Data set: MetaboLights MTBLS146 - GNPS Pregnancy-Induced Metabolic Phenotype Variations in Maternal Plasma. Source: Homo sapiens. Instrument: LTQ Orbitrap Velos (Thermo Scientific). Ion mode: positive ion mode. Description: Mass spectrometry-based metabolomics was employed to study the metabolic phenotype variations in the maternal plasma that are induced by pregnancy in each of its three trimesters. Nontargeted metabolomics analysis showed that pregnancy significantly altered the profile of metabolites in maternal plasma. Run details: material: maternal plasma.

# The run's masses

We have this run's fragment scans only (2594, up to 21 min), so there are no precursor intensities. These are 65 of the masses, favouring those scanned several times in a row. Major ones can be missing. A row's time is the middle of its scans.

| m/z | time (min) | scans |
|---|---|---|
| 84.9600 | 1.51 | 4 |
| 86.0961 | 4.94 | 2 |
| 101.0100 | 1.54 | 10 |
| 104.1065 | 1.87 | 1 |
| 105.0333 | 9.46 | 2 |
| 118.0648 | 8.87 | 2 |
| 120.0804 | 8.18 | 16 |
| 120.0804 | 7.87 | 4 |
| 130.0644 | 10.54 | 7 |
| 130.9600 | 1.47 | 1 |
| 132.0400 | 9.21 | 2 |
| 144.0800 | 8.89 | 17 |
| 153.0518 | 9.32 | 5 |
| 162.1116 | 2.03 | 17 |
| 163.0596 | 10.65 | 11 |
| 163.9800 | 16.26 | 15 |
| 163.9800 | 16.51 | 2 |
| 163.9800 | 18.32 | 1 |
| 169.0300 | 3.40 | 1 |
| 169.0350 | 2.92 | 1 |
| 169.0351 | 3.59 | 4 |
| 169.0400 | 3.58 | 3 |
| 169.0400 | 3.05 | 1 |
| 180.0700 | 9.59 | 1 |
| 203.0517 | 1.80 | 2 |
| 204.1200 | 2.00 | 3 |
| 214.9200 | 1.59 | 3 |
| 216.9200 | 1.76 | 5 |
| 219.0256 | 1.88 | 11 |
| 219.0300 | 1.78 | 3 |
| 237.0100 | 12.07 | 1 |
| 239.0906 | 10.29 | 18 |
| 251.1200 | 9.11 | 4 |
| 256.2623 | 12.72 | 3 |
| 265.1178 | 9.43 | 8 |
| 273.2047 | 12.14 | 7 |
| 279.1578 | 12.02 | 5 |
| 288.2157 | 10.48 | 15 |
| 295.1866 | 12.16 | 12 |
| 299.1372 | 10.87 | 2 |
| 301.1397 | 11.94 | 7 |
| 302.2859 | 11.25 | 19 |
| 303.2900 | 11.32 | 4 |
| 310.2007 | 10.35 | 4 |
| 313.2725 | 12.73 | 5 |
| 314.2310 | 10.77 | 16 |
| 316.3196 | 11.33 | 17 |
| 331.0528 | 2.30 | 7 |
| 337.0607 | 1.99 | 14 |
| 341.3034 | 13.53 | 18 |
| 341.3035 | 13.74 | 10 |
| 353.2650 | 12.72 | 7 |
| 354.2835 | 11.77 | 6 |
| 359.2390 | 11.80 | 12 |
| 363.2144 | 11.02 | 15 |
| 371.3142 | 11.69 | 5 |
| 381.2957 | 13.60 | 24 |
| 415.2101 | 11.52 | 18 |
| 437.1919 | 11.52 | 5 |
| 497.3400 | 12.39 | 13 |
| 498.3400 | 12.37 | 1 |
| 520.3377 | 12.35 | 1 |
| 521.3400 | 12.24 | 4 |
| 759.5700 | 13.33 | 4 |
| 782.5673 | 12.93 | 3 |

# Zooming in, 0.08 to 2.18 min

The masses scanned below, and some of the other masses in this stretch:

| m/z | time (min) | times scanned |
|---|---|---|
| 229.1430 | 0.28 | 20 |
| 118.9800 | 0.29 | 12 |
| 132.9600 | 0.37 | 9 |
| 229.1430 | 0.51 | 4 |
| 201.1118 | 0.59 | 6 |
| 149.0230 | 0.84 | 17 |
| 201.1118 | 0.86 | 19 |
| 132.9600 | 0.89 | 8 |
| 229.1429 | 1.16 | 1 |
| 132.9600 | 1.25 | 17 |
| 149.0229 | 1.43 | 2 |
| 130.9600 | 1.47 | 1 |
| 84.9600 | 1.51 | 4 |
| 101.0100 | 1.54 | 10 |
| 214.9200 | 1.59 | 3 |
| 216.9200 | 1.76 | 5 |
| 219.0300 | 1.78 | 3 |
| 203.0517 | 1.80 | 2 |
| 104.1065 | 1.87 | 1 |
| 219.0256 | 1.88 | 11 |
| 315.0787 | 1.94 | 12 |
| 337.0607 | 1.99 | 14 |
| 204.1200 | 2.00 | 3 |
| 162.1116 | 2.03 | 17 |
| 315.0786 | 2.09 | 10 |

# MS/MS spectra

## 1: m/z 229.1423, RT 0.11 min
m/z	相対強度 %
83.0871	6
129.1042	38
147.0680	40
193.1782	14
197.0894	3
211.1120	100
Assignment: Ion formula C12H21O4+; adduct and structure open. A better scan would help confirm this. Some main peaks are unassigned, so the spectrum may be mixed.

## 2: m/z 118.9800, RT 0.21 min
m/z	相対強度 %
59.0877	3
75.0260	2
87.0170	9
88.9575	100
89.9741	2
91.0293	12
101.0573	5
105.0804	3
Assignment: Likely inorganic or metal-containing ion. A better scan would help confirm this.

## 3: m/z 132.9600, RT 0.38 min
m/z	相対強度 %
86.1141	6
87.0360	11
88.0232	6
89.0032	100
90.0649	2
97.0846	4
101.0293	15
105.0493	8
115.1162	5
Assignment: Likely inorganic or metal-containing ion. A better scan would help confirm this.

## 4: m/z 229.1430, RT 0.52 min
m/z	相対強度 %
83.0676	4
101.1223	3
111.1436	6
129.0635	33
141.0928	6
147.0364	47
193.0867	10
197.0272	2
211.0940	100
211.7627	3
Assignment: Tentative composition C12H21O4+. A better scan would help confirm this. Some main peaks are unassigned, so the spectrum may be mixed.

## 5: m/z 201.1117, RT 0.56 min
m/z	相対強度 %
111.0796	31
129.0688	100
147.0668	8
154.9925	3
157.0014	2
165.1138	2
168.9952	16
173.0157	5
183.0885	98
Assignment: Tentative composition C10H17O4+. A better scan would help confirm this.
Fragment ions: 111.0796 C7H11O+; 129.0688 C10H9+

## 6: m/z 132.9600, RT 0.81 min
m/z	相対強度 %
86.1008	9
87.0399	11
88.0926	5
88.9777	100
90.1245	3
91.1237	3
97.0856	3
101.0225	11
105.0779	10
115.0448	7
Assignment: Likely inorganic or metal-containing ion. A better scan would help confirm this.

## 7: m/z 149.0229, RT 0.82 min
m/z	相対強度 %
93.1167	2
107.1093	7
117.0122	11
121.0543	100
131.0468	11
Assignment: Tentative composition C8H5O3+. A better scan would help confirm this. Some main peaks are unassigned, so the spectrum may be mixed.

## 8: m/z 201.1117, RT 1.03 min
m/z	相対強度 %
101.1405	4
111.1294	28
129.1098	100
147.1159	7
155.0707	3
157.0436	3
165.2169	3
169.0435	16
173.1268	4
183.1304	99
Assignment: Tentative composition C10H17O4+. A better scan would help confirm this. Some main peaks are unassigned, so the spectrum may be mixed.

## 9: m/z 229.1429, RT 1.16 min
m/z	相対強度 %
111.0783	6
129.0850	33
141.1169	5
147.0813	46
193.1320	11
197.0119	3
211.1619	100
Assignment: Tentative composition C12H21O4+. A better scan would help confirm this. Some main peaks are unassigned, so the spectrum may be mixed.

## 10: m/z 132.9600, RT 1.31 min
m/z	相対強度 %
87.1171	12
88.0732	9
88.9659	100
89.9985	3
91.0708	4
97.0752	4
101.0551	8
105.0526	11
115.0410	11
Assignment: Likely inorganic or metal-containing ion. A better scan would help confirm this.

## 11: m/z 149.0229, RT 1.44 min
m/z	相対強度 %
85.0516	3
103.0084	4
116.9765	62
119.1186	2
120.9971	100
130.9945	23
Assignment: Tentative composition C8H5O3+. A better scan would help confirm this. Some main peaks are unassigned, so the spectrum may be mixed.

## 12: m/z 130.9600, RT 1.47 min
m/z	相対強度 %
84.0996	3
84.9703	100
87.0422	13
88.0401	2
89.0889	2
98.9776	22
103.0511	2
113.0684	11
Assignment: Likely inorganic or metal-containing ion. A better scan would help confirm this.

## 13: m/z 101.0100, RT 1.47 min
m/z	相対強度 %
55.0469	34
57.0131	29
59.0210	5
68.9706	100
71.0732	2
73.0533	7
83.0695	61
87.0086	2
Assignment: Likely inorganic or metal-containing ion. A better scan would help confirm this.

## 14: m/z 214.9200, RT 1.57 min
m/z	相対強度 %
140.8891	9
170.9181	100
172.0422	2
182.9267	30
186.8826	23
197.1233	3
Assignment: Likely inorganic or metal-containing ion. A better scan would help confirm this.

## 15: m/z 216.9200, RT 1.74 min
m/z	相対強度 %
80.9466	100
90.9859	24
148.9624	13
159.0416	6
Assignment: Likely inorganic or metal-containing ion. A better scan would help confirm this.

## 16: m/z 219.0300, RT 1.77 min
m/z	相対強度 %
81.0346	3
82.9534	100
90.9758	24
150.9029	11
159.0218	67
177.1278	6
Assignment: Likely inorganic or metal-containing ion. A better scan would help confirm this.

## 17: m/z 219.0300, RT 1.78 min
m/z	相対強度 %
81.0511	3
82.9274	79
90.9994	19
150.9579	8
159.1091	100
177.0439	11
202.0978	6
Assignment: Likely inorganic or metal-containing ion. A better scan would help confirm this.

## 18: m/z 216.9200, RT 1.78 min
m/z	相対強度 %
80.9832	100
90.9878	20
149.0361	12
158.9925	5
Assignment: Likely inorganic or metal-containing ion. A better scan would help confirm this.

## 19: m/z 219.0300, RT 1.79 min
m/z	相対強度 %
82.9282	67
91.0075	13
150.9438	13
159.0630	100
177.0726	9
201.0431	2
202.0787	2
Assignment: Likely inorganic or metal-containing ion. A better scan would help confirm this.

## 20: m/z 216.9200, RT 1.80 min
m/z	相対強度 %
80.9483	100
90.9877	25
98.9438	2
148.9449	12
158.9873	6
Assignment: Likely inorganic or metal-containing ion.

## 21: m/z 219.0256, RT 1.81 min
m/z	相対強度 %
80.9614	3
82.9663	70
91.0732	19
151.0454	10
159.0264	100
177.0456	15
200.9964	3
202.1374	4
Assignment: Likely inorganic or metal-containing ion. A better scan would help confirm this.

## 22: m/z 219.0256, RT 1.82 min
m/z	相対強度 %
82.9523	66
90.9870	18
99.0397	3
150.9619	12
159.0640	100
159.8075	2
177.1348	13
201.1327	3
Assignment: Likely inorganic or metal-containing ion. A better scan would help confirm this.

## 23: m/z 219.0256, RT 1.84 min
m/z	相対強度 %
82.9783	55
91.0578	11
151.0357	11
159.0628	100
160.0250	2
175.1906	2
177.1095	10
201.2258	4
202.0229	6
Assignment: Likely inorganic or metal-containing ion. A better scan would help confirm this.

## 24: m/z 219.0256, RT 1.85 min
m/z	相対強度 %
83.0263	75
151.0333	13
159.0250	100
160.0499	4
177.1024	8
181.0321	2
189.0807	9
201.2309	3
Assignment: Likely inorganic or metal-containing ion. A better scan would help confirm this.

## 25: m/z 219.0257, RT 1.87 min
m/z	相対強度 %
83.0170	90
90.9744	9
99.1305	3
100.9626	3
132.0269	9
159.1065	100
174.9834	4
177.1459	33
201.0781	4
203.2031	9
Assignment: Likely inorganic or metal-containing ion. A better scan would help confirm this.

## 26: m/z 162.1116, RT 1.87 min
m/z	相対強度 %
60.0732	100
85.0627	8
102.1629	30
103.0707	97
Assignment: Tentative composition C7H16NO3+. A better scan would help confirm this. Some main peaks are unassigned, so the spectrum may be mixed.

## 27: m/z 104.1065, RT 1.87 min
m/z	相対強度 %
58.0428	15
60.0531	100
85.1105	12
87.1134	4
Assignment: Tentative composition C5H14NO+. A better scan would help confirm this. Some main peaks are unassigned, so the spectrum may be mixed.

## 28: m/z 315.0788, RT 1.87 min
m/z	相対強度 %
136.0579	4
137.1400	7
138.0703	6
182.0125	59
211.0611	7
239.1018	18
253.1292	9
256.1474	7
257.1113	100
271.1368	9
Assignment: Tentative composition C10H16N2NaO8+. A better scan would help confirm this. Some main peaks are unassigned, so the spectrum may be mixed.

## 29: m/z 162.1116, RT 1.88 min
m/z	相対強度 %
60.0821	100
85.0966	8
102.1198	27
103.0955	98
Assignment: Tentative composition C7H16NO3+. A better scan would help confirm this. Some main peaks are unassigned, so the spectrum may be mixed.

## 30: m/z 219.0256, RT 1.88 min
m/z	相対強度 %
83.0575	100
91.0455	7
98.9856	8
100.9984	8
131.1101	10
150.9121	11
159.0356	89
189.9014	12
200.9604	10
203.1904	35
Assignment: Likely inorganic or metal-containing ion. A better scan would help confirm this.

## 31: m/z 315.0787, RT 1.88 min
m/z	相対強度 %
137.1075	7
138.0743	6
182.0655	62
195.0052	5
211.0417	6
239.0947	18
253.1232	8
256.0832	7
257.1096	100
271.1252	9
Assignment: Tentative composition C10H16N2NaO8+. A better scan would help confirm this. Some main peaks are unassigned, so the spectrum may be mixed.

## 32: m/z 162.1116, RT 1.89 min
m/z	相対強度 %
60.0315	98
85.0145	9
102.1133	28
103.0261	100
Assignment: Tentative composition C7H16NO3+. A better scan would help confirm this.

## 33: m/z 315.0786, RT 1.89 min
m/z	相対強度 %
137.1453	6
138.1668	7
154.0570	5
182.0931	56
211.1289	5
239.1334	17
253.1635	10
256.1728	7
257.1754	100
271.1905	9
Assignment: Tentative composition C10H16N2NaO8+. A better scan would help confirm this. Some main peaks are unassigned, so the spectrum may be mixed.

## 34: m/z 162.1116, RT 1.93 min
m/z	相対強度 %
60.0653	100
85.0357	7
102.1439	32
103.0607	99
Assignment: Tentative composition C7H16NO3+. Some main peaks are unassigned, so the spectrum may be mixed.

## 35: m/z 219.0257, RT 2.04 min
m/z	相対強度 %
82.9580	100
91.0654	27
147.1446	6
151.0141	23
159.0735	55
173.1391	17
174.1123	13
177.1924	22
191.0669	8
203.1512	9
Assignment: Likely inorganic or metal-containing ion. A better scan would help confirm this.

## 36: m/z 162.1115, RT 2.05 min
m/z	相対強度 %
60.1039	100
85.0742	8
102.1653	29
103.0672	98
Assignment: Tentative composition C7H16NO3+. A better scan would help confirm this. Some main peaks are unassigned, so the spectrum may be mixed.

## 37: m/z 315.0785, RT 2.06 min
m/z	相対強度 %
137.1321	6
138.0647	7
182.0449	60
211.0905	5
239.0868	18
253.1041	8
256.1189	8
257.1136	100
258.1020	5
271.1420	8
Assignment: Tentative composition C10H16N2NaO8+. A better scan would help confirm this. Some main peaks are unassigned, so the spectrum may be mixed.

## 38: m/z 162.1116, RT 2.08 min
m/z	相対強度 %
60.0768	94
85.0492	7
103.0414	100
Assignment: Tentative composition C7H16NO3+. A better scan would help confirm this. Some main peaks are unassigned, so the spectrum may be mixed.

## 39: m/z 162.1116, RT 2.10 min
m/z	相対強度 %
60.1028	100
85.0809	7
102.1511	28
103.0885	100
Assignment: Tentative composition C7H16NO3+. A better scan would help confirm this. Some main peaks are unassigned, so the spectrum may be mixed.

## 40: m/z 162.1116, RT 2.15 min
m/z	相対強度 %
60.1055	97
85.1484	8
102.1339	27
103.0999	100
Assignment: Tentative composition C7H16NO3+. A better scan would help confirm this. Some main peaks are unassigned, so the spectrum may be mixed.

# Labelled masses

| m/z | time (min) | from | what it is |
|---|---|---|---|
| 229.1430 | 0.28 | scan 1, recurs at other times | probably C12H21O4+ (the spectrum may be mixed) (perhaps background, or a peak's tail) |
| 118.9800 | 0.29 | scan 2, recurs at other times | probably an inorganic or metal-containing ion (perhaps background, or a peak's tail) |
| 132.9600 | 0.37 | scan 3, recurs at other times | probably an inorganic or metal-containing ion (perhaps background, or a peak's tail) |
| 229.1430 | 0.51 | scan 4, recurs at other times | tentatively C12H21O4+ (the spectrum may be mixed) (perhaps background, or a peak's tail) |
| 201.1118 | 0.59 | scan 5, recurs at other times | tentatively C10H17O4+ (perhaps background, or a peak's tail) |
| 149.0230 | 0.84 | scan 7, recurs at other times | tentatively C8H5O3+ (the spectrum may be mixed) (perhaps background, or a peak's tail) |
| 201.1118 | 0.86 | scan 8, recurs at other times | tentatively C10H17O4+ (the spectrum may be mixed) (perhaps background, or a peak's tail) |
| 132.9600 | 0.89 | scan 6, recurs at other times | probably an inorganic or metal-containing ion (perhaps background, or a peak's tail) |
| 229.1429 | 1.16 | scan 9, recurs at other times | tentatively C12H21O4+ (the spectrum may be mixed) (perhaps background, or a peak's tail) |
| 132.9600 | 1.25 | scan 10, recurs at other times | probably an inorganic or metal-containing ion (perhaps background, or a peak's tail) |
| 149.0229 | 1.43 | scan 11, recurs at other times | tentatively C8H5O3+ (the spectrum may be mixed) (perhaps background, or a peak's tail) |
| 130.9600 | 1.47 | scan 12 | probably an inorganic or metal-containing ion |
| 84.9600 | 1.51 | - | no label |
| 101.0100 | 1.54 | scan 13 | probably an inorganic or metal-containing ion |
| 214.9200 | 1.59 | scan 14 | probably an inorganic or metal-containing ion |
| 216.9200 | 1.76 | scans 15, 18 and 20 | probably an inorganic or metal-containing ion |
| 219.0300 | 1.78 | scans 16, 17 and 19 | probably an inorganic or metal-containing ion |
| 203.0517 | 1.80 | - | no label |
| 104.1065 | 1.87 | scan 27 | tentatively C5H14NO+ (the spectrum may be mixed) |
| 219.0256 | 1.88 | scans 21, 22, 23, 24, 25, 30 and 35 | probably an inorganic or metal-containing ion |
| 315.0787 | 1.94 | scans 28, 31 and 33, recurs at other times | tentatively C10H16N2NaO8+ (the spectrum may be mixed) (perhaps background, or a peak's tail) |
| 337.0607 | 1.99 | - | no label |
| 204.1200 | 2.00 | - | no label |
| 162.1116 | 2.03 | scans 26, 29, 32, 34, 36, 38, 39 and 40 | tentatively C7H16NO3+ (the spectrum may be mixed) |
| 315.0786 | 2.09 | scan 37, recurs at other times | tentatively C10H16N2NaO8+ (the spectrum may be mixed) (perhaps background, or a peak's tail) |